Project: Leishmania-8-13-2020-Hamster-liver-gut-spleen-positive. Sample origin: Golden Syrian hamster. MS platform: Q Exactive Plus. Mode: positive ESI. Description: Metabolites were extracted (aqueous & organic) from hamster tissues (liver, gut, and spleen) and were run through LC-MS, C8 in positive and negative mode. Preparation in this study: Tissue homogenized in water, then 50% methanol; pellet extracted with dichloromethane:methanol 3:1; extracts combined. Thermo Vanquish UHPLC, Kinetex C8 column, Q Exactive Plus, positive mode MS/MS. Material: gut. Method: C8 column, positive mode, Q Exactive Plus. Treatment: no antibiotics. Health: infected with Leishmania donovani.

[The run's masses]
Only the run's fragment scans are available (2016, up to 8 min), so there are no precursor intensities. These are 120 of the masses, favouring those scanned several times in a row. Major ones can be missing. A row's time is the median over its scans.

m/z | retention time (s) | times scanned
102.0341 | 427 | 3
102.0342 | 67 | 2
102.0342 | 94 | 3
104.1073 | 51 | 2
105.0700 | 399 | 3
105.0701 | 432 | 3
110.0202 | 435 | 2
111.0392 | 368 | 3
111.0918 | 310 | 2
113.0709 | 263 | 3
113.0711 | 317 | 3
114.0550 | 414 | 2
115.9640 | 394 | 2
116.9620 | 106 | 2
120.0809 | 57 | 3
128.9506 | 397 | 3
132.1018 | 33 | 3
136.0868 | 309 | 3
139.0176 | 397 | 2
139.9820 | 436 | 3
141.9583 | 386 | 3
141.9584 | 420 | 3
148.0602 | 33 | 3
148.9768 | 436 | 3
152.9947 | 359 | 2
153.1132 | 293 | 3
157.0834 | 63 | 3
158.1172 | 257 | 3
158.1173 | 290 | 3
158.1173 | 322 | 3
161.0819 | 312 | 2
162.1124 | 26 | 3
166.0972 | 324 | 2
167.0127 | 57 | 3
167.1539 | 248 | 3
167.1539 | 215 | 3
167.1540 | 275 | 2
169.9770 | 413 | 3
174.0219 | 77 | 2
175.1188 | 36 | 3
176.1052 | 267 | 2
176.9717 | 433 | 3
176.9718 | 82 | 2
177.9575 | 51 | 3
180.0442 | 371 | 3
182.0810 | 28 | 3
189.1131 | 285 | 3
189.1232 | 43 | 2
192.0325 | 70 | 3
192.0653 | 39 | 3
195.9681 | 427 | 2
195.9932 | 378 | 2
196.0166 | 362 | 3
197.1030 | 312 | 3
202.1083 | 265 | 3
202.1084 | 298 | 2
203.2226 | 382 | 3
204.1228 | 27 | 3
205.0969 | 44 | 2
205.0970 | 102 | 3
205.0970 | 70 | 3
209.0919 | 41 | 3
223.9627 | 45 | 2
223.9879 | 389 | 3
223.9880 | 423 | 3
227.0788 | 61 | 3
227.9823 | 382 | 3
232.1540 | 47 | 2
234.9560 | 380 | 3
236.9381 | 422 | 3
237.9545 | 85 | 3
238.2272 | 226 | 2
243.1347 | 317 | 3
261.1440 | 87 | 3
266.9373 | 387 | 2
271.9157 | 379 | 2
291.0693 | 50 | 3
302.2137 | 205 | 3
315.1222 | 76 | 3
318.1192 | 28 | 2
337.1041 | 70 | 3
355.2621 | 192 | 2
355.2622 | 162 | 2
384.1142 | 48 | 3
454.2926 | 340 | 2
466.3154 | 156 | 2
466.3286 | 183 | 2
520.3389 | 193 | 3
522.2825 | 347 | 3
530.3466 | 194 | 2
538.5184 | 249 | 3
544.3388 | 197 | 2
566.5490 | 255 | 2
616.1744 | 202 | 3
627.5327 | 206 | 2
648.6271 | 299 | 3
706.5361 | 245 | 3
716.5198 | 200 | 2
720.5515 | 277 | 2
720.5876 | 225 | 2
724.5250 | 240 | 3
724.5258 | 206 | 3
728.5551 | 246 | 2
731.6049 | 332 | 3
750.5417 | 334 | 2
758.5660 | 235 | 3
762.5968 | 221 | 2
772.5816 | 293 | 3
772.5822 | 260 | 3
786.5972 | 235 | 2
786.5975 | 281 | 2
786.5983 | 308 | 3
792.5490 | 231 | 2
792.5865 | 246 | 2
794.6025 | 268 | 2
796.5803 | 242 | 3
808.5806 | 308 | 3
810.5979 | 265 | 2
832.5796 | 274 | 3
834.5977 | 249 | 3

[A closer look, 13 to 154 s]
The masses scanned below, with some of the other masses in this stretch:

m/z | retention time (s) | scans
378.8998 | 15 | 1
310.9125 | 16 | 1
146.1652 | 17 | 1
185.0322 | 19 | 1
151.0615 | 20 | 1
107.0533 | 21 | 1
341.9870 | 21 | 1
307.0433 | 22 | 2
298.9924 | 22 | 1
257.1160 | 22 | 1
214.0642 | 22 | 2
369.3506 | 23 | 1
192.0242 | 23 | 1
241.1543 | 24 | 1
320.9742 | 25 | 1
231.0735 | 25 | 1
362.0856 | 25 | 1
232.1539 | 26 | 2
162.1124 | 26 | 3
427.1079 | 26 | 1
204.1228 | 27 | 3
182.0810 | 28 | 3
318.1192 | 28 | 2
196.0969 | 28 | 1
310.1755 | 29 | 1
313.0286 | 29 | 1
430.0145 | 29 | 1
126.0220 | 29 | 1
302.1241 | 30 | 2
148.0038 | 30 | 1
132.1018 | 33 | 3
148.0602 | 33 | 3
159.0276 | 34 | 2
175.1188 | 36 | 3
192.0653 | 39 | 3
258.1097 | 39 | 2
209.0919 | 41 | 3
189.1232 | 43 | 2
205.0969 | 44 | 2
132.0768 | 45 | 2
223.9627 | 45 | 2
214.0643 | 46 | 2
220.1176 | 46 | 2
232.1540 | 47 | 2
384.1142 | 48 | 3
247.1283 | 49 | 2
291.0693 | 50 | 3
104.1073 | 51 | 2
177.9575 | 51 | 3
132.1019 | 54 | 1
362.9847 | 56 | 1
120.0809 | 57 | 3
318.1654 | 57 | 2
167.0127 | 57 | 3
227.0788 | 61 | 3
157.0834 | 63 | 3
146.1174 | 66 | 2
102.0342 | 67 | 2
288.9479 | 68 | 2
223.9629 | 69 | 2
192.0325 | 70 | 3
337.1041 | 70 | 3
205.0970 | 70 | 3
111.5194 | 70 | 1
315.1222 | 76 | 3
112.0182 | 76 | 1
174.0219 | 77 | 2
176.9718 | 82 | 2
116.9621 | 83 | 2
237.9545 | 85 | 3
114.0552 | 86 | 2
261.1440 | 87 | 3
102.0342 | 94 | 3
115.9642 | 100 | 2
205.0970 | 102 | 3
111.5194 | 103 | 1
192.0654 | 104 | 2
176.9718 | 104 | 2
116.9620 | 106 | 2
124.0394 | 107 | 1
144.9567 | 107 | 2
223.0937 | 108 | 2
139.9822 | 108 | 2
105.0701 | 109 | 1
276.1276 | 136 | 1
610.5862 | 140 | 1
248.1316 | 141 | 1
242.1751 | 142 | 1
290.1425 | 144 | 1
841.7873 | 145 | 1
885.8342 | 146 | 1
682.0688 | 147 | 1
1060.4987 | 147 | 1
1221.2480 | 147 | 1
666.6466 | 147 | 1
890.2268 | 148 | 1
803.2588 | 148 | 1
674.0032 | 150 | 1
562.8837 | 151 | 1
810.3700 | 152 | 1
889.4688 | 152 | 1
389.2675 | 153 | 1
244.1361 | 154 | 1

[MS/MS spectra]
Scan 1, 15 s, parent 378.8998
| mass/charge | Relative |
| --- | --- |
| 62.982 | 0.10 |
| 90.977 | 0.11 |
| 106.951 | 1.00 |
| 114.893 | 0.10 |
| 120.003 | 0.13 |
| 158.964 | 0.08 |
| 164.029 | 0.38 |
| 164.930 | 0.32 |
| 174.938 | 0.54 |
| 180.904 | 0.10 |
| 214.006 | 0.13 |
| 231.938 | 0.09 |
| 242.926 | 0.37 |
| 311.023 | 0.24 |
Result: Likely inorganic or metal-containing ion.

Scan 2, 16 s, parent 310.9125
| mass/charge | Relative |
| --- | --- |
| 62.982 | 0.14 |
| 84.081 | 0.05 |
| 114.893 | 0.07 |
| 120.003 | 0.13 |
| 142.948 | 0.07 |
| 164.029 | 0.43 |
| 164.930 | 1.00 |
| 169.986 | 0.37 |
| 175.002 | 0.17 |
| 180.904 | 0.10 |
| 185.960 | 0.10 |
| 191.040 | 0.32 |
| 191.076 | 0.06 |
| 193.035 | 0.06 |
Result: Likely inorganic or metal-containing ion.

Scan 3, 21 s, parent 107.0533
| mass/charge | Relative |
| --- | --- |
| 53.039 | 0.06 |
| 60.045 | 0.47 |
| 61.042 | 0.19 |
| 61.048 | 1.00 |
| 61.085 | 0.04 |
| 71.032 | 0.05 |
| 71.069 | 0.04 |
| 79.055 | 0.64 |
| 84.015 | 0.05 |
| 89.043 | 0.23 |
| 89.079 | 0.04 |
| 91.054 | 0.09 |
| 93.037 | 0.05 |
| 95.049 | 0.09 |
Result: Mass differences fit H2O to 89.043, CH2O2 to 61.048.

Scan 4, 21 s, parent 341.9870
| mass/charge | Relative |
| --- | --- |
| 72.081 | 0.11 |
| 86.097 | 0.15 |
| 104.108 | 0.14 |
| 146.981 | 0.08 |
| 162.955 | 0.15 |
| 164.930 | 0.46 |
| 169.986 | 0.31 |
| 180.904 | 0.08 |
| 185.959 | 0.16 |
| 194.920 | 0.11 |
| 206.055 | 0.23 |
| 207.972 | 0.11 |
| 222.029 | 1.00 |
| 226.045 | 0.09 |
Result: Small ions: 104.108 C5H14NO+, 86.097 C5H12N+, 72.081 C4H10N+.

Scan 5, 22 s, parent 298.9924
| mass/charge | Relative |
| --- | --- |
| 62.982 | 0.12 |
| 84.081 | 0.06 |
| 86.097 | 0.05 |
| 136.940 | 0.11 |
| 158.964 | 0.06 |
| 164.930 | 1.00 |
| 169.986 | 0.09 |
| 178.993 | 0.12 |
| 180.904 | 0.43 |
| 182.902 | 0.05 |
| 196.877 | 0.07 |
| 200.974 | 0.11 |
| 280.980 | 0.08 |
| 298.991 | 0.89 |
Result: Reads as iron adduct ion (FeC13H11N2OS+).

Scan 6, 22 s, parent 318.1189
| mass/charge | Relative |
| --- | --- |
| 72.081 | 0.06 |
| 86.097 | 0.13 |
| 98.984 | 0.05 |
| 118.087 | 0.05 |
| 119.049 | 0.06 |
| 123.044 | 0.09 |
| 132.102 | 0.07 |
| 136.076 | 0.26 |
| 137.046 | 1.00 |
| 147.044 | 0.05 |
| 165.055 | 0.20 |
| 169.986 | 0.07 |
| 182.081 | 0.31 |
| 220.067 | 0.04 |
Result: Small ions: 86.097 C5H12N+, 72.081 C4H10N+.

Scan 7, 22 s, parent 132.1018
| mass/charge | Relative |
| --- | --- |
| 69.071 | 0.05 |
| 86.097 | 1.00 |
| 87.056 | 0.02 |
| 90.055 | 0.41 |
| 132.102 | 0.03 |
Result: [M+H]+ of C6H13NO2; a weak lead is Leucine, CC(C)CC(N)C(=O)O or something close to it. Likely class: Carboxylic acids and derivatives.
Assigned peaks:
  69.071 = C5H9+
  86.097 = C5H12N+
  90.055 = C3H8NO2+
  132.102 = C6H14NO2+ (precursor)

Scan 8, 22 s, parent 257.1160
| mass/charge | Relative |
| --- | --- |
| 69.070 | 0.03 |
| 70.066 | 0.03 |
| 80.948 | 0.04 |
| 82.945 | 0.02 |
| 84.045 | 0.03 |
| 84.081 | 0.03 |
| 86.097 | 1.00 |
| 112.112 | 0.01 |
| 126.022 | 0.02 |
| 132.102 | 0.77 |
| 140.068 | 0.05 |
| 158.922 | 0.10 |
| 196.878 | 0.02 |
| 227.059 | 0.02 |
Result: Small ions: 86.097 C5H12N+. Possible markers: 86.097 (leucine or isoleucine immonium). Candidate ion formulas, none certain: C8H21N2O5S+, score 0.37.

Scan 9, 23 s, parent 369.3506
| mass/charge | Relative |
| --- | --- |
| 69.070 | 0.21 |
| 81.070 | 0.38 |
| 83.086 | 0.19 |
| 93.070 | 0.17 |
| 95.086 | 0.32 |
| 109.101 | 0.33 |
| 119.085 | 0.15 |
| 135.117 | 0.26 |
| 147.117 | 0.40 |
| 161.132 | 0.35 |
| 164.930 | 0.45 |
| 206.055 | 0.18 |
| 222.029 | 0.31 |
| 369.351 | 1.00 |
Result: Small ions: 161.132 C12H17+, 147.117 C11H15+, 135.117 C10H15+, 119.085 C9H11+, 109.101 C8H13+, 95.086 C7H11+, 93.070 C7H9+, 83.086 C6H11+, 81.070 C6H9+, 69.070 C5H9+.

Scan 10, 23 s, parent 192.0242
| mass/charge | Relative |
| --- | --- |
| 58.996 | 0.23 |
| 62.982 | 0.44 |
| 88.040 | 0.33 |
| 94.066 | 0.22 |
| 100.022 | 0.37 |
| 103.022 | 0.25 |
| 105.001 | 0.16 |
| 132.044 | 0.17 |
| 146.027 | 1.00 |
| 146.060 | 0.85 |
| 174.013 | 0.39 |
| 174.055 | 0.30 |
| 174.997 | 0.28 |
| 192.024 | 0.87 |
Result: Mass differences fit H2O to 174.013, C5H7NO3 to 62.982.

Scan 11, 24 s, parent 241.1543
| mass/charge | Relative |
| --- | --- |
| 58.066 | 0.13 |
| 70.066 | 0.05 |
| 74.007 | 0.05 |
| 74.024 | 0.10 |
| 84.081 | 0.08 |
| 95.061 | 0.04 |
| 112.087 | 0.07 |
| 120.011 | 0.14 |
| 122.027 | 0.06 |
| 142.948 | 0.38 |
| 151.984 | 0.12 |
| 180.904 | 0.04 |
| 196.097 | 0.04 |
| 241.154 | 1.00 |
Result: Ion formula probably C12H21N2O3+. The call may need more than this one scan.

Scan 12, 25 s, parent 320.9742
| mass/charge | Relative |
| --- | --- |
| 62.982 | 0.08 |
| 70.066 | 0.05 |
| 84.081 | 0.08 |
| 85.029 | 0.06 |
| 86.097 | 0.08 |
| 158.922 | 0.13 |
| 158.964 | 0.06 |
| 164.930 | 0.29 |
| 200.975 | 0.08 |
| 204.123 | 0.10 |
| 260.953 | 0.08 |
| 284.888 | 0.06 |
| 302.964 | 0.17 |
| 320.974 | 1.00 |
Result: Mass differences fit H2O to 302.964, C6H10O5 to 158.922. Small ions: 86.097 C5H12N+, 85.029 C4H5O2+, 84.081 C5H10N+, 70.066 C4H8N+. Possible markers: 86.097 (leucine or isoleucine immonium), 84.081 (lysine or pipecolate immonium), 70.066 (proline immonium). Candidate ion formulas, none certain: C9H11BrClN4O2+, score 0.09.

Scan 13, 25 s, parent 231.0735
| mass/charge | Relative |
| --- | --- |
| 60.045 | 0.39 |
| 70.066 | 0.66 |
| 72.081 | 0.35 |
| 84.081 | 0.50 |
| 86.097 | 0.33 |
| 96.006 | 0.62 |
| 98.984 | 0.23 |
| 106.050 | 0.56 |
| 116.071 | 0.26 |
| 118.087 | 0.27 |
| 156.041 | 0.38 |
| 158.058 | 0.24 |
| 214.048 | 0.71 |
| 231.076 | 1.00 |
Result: Mass differences fit NH3 to 214.048. Small ions: 118.087 C5H12NO2+, 116.071 C5H10NO2+, 106.050 C3H8NO3+, 84.081 C5H10N+, 72.081 C4H10N+, 70.066 C4H8N+, 60.045 C2H6NO+. Possible markers: 84.081 (lysine or pipecolate immonium), 70.066 (proline immonium). Candidate ion formulas, none certain: C5H16N2O6P+, score 0.43; C10H12N2NaO3+, score 0.31.

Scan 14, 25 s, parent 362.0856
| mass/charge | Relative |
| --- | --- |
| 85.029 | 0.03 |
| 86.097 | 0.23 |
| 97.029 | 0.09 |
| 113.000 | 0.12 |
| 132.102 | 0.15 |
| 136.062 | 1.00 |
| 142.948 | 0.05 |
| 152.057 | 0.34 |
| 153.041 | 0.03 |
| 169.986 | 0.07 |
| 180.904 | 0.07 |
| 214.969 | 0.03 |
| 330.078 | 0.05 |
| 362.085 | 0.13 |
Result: Ion formula probably C11H17N5O7P+.
Assigned peaks:
  86.097 = C5H12N+
  97.029 = C5H5O2+
  113.000 = CH6O4P+
  132.102 = C6H14NO2+
  136.062 = C5H6N5+
  362.085 = C11H17N5O7P+ (precursor)

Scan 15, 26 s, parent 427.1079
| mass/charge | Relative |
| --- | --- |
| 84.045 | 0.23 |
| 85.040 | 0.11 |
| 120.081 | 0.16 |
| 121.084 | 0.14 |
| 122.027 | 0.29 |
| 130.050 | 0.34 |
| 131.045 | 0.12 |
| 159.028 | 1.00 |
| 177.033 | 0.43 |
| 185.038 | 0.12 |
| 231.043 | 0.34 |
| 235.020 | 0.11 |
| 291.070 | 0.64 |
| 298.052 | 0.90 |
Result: Small ions: 130.050 C5H8NO3+, 120.081 C8H10N+, 85.040 C3H5N2O+, 84.045 C4H6NO+. Possible markers: 120.081 (phenylalanine immonium), 84.045 (glutamate or glutamine fragment).

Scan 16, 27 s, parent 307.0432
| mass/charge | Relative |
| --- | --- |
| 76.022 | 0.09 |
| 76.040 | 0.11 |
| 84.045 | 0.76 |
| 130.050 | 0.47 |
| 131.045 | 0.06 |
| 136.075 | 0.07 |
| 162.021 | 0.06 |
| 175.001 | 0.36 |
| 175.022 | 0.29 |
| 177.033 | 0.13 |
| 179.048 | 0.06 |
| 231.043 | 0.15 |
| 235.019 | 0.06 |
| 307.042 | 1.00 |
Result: Mass differences fit C5H8O4 to 175.001. Small ions: 130.050 C5H8NO3+, 84.045 C4H6NO+, 76.040 C2H6NO2+. Possible markers: 84.045 (glutamate or glutamine fragment). Candidate ion formulas, none certain: C8H12N4O7P+, score 0.29.

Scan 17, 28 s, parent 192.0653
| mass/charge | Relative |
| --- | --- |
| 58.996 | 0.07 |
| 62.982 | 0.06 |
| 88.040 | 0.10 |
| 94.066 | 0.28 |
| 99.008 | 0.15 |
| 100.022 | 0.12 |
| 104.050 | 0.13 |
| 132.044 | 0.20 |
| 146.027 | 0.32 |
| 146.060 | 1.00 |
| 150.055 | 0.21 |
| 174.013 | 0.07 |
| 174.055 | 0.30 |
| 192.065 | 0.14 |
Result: Ion C10H10NO3+, likely [M+H]+ of C10H9NO3; structure open.
Assigned peaks:
  88.040 = C3H6NO2+
  94.066 = C6H8N+
  99.008 = C4H3O3+
  104.050 = C7H6N+
  132.044 = C8H6NO+
  146.060 = C9H8NO+
  150.055 = C8H8NO2+
  174.055 = C10H8NO2+
  192.065 = C10H10NO3+ (precursor)

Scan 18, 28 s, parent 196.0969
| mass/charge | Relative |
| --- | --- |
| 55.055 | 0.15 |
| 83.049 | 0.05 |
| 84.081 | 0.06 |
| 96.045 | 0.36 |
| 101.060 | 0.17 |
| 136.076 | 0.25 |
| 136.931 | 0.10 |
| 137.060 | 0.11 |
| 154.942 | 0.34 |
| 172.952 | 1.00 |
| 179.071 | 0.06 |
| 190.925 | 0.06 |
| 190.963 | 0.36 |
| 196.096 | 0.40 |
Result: The ion is C10H14NO3+. Some main peaks are unassigned, so the spectrum may be mixed.

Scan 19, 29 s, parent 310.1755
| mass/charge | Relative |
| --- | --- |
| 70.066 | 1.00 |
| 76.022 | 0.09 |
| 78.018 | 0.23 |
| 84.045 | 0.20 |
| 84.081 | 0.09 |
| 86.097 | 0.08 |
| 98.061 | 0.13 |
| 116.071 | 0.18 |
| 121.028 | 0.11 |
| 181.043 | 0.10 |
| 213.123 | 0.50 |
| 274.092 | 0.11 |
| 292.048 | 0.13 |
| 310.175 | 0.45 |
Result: Likely Pro-Pro-Pro, O=C(O)C1CCCN1C(=O)C1CCCN1C(=O)C1CCCN1 or a close isomer (C15H23N3O4, [M+H]+).
Assigned peaks:
  70.066 = C4H8N+
  78.018 = CH4NO3+
  84.045 = C4H6NO+
  84.081 = C5H10N+
  86.097 = C5H12N+
  98.061 = C5H8NO+
  116.071 = C5H10NO2+
  121.028 = C7H5O2+
  213.123 = C10H17N2O3+
  310.175 = C15H24N3O4+ (precursor)

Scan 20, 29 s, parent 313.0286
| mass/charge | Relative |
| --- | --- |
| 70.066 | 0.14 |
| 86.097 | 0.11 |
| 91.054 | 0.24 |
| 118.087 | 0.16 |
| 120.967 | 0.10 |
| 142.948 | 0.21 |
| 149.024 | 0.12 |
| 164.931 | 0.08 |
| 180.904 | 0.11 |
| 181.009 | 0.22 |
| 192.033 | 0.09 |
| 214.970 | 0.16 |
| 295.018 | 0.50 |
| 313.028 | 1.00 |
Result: Small ions: 91.054 C7H7+, 86.097 C5H12N+, 70.066 C4H8N+. Possible markers: 91.054 (benzyl or tropylium), 86.097 (leucine or isoleucine immonium), 70.066 (proline immonium).

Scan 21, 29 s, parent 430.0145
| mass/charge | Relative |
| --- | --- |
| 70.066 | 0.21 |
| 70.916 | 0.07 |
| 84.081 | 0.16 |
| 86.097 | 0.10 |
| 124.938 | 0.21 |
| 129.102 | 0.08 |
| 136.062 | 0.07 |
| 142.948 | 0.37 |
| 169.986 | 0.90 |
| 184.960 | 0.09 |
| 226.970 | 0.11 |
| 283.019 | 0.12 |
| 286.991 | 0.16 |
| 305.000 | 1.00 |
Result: Small ions: 86.097 C5H12N+, 84.081 C5H10N+, 70.066 C4H8N+. Possible markers: 84.081 (lysine or pipecolate immonium), 70.066 (proline immonium).

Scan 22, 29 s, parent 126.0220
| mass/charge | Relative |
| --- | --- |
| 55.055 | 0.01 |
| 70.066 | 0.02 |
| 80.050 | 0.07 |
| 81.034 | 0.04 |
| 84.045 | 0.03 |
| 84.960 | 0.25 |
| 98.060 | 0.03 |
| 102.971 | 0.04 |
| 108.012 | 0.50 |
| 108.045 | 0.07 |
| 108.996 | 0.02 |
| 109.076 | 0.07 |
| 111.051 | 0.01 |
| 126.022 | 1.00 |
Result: [M+H]+ of C2H7NO3S: Taurine, NCCS(=O)(=O)O. Likely class: Organic sulfonic acids and derivatives.
Possible structures for C2H7NO3S [M+H]+ (probability):
  Taurine, NCCS(=O)(=O)O 0.95
  none of these 0.05
Assigned peaks:
  108.012 = C2H6NO2S+
  108.996 = C2H5O3S+
  126.022 = C2H8NO3S+ (precursor)

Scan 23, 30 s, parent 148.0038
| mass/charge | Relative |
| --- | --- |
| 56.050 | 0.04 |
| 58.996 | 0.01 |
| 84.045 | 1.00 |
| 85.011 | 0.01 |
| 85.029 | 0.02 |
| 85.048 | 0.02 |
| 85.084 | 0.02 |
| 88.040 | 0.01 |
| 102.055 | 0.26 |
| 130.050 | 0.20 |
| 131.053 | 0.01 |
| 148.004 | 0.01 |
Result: Elutes with scan 22, and together they fit one molecule, C2H7NO3S, as [M+H]+ there and [M+Na]+ here. So this ion is probably C2H7NNaO3S+.

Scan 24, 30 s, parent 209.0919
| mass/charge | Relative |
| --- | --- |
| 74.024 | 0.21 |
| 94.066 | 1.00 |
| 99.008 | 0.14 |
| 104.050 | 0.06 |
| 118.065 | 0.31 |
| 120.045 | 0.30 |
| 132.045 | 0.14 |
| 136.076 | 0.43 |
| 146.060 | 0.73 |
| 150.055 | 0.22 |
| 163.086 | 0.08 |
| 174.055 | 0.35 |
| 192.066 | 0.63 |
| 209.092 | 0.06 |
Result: Level 2: Kynurenine | C10H12N2O3 | [M+H]+ | Nc1ccccc1C(=O)CC(N)C(=O)O A positional isomer or stereoisomer could give the same spectrum. (Organic oxygen compounds > Organooxygen compounds).
Assigned peaks:
  74.024 = C2H4NO2+
  94.066 = C6H8N+ from *c1ccccc1N
  99.008 = C4H3O3+
  104.050 = C7H6N+
  118.065 = C8H8N+
  120.045 = C7H6NO+ from *C(=O)c1ccccc1N
  132.045 = C8H6NO+
  136.076 = C8H10NO+ from *CC(=O)c1ccccc1N
  146.060 = C9H8NO+
  150.055 = C8H8NO2+
  163.086 = C9H11N2O+
  174.055 = C10H8NO2+
  192.066 = C10H10NO3+
  209.092 = C10H13N2O3+ (precursor)

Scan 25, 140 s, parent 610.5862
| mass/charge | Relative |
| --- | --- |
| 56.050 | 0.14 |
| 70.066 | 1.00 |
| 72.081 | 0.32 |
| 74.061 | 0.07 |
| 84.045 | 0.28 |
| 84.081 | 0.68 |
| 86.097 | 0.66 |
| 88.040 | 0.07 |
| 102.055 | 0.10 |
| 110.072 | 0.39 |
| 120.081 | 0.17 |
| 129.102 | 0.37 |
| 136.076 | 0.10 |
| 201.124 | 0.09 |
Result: Small ions: 120.081 C8H10N+, 110.072 C5H8N3+, 102.055 C4H8NO2+, 88.040 C3H6NO2+, 86.097 C5H12N+, 84.081 C5H10N+, 84.045 C4H6NO+, 74.061 C3H8NO+, 72.081 C4H10N+, 70.066 C4H8N+, 56.050 C3H6N+. Possible markers: 120.081 (phenylalanine immonium), 110.072 (histidine immonium), 86.097 (leucine or isoleucine immonium). Candidate ion formulas, none certain: C37H76N3O3+, score 0.09.

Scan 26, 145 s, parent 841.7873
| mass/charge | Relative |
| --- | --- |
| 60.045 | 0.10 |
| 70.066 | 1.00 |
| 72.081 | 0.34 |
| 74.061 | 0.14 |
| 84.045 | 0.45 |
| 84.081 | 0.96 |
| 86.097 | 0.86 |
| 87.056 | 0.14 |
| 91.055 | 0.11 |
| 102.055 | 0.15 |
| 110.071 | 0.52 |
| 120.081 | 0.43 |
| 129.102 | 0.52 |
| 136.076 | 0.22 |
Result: Small ions: 120.081 C8H10N+, 110.071 C5H8N3+, 102.055 C4H8NO2+, 91.055 C7H7+, 87.056 C3H7N2O+, 86.097 C5H12N+, 84.081 C5H10N+, 84.045 C4H6NO+, 74.061 C3H8NO+, 72.081 C4H10N+, 70.066 C4H8N+, 60.045 C2H6NO+. Possible markers: 120.081 (phenylalanine immonium), 110.071 (histidine immonium), 86.097 (leucine or isoleucine immonium).

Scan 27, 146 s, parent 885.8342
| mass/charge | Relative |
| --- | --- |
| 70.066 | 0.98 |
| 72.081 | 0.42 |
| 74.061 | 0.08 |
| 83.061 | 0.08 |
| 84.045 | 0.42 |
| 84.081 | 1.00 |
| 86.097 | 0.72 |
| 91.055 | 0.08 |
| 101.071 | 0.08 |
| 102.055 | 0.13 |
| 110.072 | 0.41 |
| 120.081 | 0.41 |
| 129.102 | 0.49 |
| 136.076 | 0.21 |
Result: Small ions: 120.081 C8H10N+, 110.072 C5H8N3+, 102.055 C4H8NO2+, 101.071 C4H9N2O+, 91.055 C7H7+, 86.097 C5H12N+, 84.081 C5H10N+, 84.045 C4H6NO+, 83.061 C4H7N2+, 74.061 C3H8NO+, 72.081 C4H10N+, 70.066 C4H8N+. Possible markers: 120.081 (phenylalanine immonium), 110.072 (histidine immonium), 86.097 (leucine or isoleucine immonium).

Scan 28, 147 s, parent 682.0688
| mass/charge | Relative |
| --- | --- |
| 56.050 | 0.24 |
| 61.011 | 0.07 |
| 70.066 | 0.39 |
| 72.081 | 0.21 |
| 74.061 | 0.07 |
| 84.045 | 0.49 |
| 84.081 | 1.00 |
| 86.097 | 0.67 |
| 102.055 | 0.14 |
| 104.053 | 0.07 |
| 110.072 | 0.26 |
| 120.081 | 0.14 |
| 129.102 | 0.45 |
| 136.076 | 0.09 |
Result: Small ions: 120.081 C8H10N+, 110.072 C5H8N3+, 102.055 C4H8NO2+, 86.097 C5H12N+, 84.081 C5H10N+, 84.045 C4H6NO+, 74.061 C3H8NO+, 72.081 C4H10N+, 70.066 C4H8N+, 56.050 C3H6N+. Possible markers: 110.072 (histidine immonium), 86.097 (leucine or isoleucine immonium), 84.081 (lysine or pipecolate immonium).

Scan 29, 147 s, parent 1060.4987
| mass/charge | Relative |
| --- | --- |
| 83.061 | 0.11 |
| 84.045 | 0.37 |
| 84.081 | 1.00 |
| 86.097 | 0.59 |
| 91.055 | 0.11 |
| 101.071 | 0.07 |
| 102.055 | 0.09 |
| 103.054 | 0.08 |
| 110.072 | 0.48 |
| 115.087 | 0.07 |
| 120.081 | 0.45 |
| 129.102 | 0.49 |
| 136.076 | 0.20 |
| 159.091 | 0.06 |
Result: Small ions: 159.091 C10H11N2+, 120.081 C8H10N+, 115.087 C5H11N2O+, 110.072 C5H8N3+, 103.054 C8H7+, 102.055 C4H8NO2+, 101.071 C4H9N2O+, 91.055 C7H7+, 86.097 C5H12N+, 84.081 C5H10N+, 84.045 C4H6NO+, 83.061 C4H7N2+. Possible markers: 120.081 (phenylalanine immonium), 110.072 (histidine immonium), 86.097 (leucine or isoleucine immonium).

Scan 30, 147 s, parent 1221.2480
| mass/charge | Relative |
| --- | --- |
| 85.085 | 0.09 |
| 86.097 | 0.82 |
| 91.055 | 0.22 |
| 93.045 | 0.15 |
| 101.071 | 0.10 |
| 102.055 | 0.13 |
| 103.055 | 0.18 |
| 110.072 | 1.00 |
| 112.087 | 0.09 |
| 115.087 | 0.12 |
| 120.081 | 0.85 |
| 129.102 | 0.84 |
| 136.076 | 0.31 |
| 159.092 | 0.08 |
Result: Small ions: 159.092 C10H11N2+, 120.081 C8H10N+, 115.087 C5H11N2O+, 112.087 C5H10N3+, 110.072 C5H8N3+, 103.055 C8H7+, 102.055 C4H8NO2+, 101.071 C4H9N2O+, 93.045 C5H5N2+, 91.055 C7H7+, 86.097 C5H12N+. Possible markers: 120.081 (phenylalanine immonium), 110.072 (histidine immonium), 91.055 (benzyl or tropylium).

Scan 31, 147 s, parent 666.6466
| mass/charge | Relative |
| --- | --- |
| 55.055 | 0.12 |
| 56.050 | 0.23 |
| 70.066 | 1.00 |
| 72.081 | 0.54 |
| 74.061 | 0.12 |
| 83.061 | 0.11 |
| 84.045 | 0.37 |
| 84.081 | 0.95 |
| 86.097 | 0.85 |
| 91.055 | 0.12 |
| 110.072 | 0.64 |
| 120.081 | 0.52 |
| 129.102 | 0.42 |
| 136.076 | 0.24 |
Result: Small ions: 120.081 C8H10N+, 110.072 C5H8N3+, 91.055 C7H7+, 86.097 C5H12N+, 84.081 C5H10N+, 84.045 C4H6NO+, 83.061 C4H7N2+, 74.061 C3H8NO+, 72.081 C4H10N+, 70.066 C4H8N+, 56.050 C3H6N+, 55.055 C4H7+. Possible markers: 120.081 (phenylalanine immonium), 110.072 (histidine immonium), 86.097 (leucine or isoleucine immonium).

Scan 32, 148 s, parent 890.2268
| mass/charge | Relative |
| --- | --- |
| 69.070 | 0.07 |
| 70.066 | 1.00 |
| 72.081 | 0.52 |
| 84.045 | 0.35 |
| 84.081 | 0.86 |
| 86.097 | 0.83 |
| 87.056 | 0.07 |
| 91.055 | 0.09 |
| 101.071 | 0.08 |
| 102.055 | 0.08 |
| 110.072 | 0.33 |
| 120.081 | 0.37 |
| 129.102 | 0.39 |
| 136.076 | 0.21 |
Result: Small ions: 120.081 C8H10N+, 110.072 C5H8N3+, 102.055 C4H8NO2+, 101.071 C4H9N2O+, 91.055 C7H7+, 87.056 C3H7N2O+, 86.097 C5H12N+, 84.081 C5H10N+, 84.045 C4H6NO+, 72.081 C4H10N+, 70.066 C4H8N+, 69.070 C5H9+. Possible markers: 120.081 (phenylalanine immonium), 110.072 (histidine immonium), 86.097 (leucine or isoleucine immonium).

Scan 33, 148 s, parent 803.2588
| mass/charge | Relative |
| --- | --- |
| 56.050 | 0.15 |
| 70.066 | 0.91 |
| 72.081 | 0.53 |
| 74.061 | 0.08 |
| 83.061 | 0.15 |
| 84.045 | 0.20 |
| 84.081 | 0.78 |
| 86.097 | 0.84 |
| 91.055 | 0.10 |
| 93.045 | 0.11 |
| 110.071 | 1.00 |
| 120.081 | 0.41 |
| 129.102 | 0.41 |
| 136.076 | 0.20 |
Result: Small ions: 120.081 C8H10N+, 110.071 C5H8N3+, 93.045 C5H5N2+, 91.055 C7H7+, 86.097 C5H12N+, 84.081 C5H10N+, 84.045 C4H6NO+, 83.061 C4H7N2+, 74.061 C3H8NO+, 72.081 C4H10N+, 70.066 C4H8N+, 56.050 C3H6N+. Possible markers: 120.081 (phenylalanine immonium), 110.071 (histidine immonium), 86.097 (leucine or isoleucine immonium).

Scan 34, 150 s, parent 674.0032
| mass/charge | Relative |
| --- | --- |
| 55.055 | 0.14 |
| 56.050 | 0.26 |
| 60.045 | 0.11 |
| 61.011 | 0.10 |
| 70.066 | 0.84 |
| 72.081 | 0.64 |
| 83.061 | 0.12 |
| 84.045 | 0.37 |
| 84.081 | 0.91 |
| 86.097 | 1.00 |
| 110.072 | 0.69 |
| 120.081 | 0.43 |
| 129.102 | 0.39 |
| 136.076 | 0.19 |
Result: Small ions: 120.081 C8H10N+, 110.072 C5H8N3+, 86.097 C5H12N+, 84.081 C5H10N+, 84.045 C4H6NO+, 83.061 C4H7N2+, 72.081 C4H10N+, 70.066 C4H8N+, 60.045 C2H6NO+, 56.050 C3H6N+, 55.055 C4H7+. Possible markers: 120.081 (phenylalanine immonium), 110.072 (histidine immonium), 86.097 (leucine or isoleucine immonium).

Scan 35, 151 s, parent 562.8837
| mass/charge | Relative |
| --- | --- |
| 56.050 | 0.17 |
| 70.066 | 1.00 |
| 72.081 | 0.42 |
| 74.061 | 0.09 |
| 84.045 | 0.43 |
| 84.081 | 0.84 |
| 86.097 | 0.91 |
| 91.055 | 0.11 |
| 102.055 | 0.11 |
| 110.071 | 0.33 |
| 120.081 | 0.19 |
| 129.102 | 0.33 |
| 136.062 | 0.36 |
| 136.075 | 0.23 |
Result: Small ions: 120.081 C8H10N+, 110.071 C5H8N3+, 102.055 C4H8NO2+, 91.055 C7H7+, 86.097 C5H12N+, 84.081 C5H10N+, 84.045 C4H6NO+, 74.061 C3H8NO+, 72.081 C4H10N+, 70.066 C4H8N+, 56.050 C3H6N+. Possible markers: 120.081 (phenylalanine immonium), 110.071 (histidine immonium), 86.097 (leucine or isoleucine immonium).

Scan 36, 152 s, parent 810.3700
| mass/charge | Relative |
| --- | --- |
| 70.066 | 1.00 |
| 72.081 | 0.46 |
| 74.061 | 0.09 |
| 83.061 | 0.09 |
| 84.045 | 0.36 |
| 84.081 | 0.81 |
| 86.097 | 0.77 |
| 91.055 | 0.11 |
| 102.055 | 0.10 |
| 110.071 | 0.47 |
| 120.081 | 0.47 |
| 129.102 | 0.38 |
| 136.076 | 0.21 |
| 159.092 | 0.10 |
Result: Small ions: 159.092 C10H11N2+, 120.081 C8H10N+, 110.071 C5H8N3+, 102.055 C4H8NO2+, 91.055 C7H7+, 86.097 C5H12N+, 84.081 C5H10N+, 84.045 C4H6NO+, 83.061 C4H7N2+, 74.061 C3H8NO+, 72.081 C4H10N+, 70.066 C4H8N+. Possible markers: 120.081 (phenylalanine immonium), 110.071 (histidine immonium), 86.097 (leucine or isoleucine immonium).

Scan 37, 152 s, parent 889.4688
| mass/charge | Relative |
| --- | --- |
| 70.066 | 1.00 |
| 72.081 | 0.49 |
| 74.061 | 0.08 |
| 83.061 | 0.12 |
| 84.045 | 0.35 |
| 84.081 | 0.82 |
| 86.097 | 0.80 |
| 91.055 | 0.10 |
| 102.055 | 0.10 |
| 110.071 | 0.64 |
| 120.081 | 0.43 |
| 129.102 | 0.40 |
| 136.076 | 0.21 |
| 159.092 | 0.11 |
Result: Small ions: 159.092 C10H11N2+, 120.081 C8H10N+, 110.071 C5H8N3+, 102.055 C4H8NO2+, 91.055 C7H7+, 86.097 C5H12N+, 84.081 C5H10N+, 84.045 C4H6NO+, 83.061 C4H7N2+, 74.061 C3H8NO+, 72.081 C4H10N+, 70.066 C4H8N+. Possible markers: 120.081 (phenylalanine immonium), 110.071 (histidine immonium), 86.097 (leucine or isoleucine immonium).

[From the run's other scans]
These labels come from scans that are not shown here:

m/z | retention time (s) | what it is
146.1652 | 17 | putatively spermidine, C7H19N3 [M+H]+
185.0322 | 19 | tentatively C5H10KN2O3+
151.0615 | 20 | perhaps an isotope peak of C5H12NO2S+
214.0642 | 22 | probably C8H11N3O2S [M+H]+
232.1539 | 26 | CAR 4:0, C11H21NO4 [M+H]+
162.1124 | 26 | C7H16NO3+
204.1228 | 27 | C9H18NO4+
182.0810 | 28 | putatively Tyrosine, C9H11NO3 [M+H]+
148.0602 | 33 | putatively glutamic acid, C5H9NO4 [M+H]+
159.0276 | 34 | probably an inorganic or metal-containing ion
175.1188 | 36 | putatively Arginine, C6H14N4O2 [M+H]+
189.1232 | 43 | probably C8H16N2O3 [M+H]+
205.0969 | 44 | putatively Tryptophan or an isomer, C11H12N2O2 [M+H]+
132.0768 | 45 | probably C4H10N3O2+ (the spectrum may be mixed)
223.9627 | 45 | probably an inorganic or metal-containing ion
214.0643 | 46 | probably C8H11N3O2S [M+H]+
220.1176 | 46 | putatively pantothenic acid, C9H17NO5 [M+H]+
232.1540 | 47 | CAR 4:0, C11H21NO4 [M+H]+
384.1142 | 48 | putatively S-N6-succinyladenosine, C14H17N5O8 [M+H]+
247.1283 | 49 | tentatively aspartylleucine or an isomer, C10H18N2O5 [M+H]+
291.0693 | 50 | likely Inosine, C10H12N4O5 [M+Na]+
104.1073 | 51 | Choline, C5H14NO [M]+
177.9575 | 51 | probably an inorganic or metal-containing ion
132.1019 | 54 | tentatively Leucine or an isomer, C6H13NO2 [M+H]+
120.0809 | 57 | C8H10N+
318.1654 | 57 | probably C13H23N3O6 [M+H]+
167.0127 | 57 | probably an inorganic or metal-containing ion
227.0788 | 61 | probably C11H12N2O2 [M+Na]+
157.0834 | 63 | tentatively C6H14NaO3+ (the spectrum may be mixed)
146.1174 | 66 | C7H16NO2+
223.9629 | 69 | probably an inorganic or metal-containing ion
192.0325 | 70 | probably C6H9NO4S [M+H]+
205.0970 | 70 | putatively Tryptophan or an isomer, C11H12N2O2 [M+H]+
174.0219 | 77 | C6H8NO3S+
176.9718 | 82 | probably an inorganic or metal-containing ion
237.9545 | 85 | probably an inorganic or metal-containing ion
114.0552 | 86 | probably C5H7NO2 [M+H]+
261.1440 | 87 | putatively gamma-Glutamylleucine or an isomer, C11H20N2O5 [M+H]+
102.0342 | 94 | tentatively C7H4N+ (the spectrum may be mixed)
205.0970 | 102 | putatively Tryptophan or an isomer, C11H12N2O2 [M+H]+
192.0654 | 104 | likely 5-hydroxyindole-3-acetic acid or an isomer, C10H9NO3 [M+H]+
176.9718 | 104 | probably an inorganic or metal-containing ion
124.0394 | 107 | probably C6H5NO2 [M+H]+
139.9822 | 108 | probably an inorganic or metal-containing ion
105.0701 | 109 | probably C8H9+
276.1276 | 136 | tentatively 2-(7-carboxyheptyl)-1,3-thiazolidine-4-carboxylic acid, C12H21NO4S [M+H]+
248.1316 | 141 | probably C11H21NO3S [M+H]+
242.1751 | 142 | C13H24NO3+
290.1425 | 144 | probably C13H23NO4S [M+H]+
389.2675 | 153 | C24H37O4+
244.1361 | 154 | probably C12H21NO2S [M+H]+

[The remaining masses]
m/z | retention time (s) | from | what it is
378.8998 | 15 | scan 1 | probably an inorganic or metal-containing ion
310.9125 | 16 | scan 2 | probably an inorganic or metal-containing ion
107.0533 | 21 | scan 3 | unlabelled
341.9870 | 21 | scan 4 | unlabelled
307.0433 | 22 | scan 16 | unlabelled
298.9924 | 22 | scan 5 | probably an iron adduct ion
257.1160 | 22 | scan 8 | unlabelled
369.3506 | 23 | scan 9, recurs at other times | unlabelled (perhaps background, or a peak's tail)
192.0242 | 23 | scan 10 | unlabelled
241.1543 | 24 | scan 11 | tentatively C12H21N2O3+
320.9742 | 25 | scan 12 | unlabelled
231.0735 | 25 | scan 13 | unlabelled
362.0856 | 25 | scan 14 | tentatively C11H17N5O7P+
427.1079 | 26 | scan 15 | unlabelled
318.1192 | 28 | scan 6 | unlabelled
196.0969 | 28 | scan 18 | probably C10H14NO3+ (the spectrum may be mixed)
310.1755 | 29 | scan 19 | likely Pro-Pro-Pro or an isomer, C15H23N3O4 [M+H]+
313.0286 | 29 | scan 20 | unlabelled
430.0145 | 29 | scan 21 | unlabelled
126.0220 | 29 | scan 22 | Taurine, C2H7NO3S [M+H]+
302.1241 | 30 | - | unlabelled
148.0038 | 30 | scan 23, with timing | probably [M+Na]+ of the molecule that gives 126.0220 (Taurine)
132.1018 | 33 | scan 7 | tentatively Leucine or an isomer, C6H13NO2 [M+H]+
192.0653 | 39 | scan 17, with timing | probably [M+H-NH3]+ of the molecule that gives 209.0919 (putatively Kynurenine)
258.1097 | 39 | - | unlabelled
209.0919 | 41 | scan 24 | putatively Kynurenine, C10H12N2O3 [M+H]+
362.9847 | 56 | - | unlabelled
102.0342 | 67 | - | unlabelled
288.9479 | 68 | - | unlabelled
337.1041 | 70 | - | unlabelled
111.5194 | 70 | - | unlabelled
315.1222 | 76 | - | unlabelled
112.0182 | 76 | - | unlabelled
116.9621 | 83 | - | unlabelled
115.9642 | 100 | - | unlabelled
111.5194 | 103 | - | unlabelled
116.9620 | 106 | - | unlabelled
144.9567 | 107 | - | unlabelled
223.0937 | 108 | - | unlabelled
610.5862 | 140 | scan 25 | unlabelled
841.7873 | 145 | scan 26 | unlabelled
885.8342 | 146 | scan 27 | unlabelled
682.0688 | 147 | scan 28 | unlabelled
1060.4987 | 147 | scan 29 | unlabelled
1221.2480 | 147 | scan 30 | unlabelled
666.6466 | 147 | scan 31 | unlabelled
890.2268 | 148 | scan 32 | unlabelled
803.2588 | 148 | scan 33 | unlabelled
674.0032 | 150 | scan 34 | unlabelled
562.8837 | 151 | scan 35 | unlabelled
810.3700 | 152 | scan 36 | unlabelled
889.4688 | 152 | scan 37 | unlabelled

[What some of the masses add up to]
- At 29 s, 2 masses probably come from one molecule, Taurine (C2H7NO3S): 126.0220 [M+H]+ and 148.0038 [M+Na]+.
- At 41 s, 2 masses probably come from one molecule, putatively Kynurenine (C10H12N2O3): 209.0919 [M+H]+ and 192.0653 [M+H-NH3]+.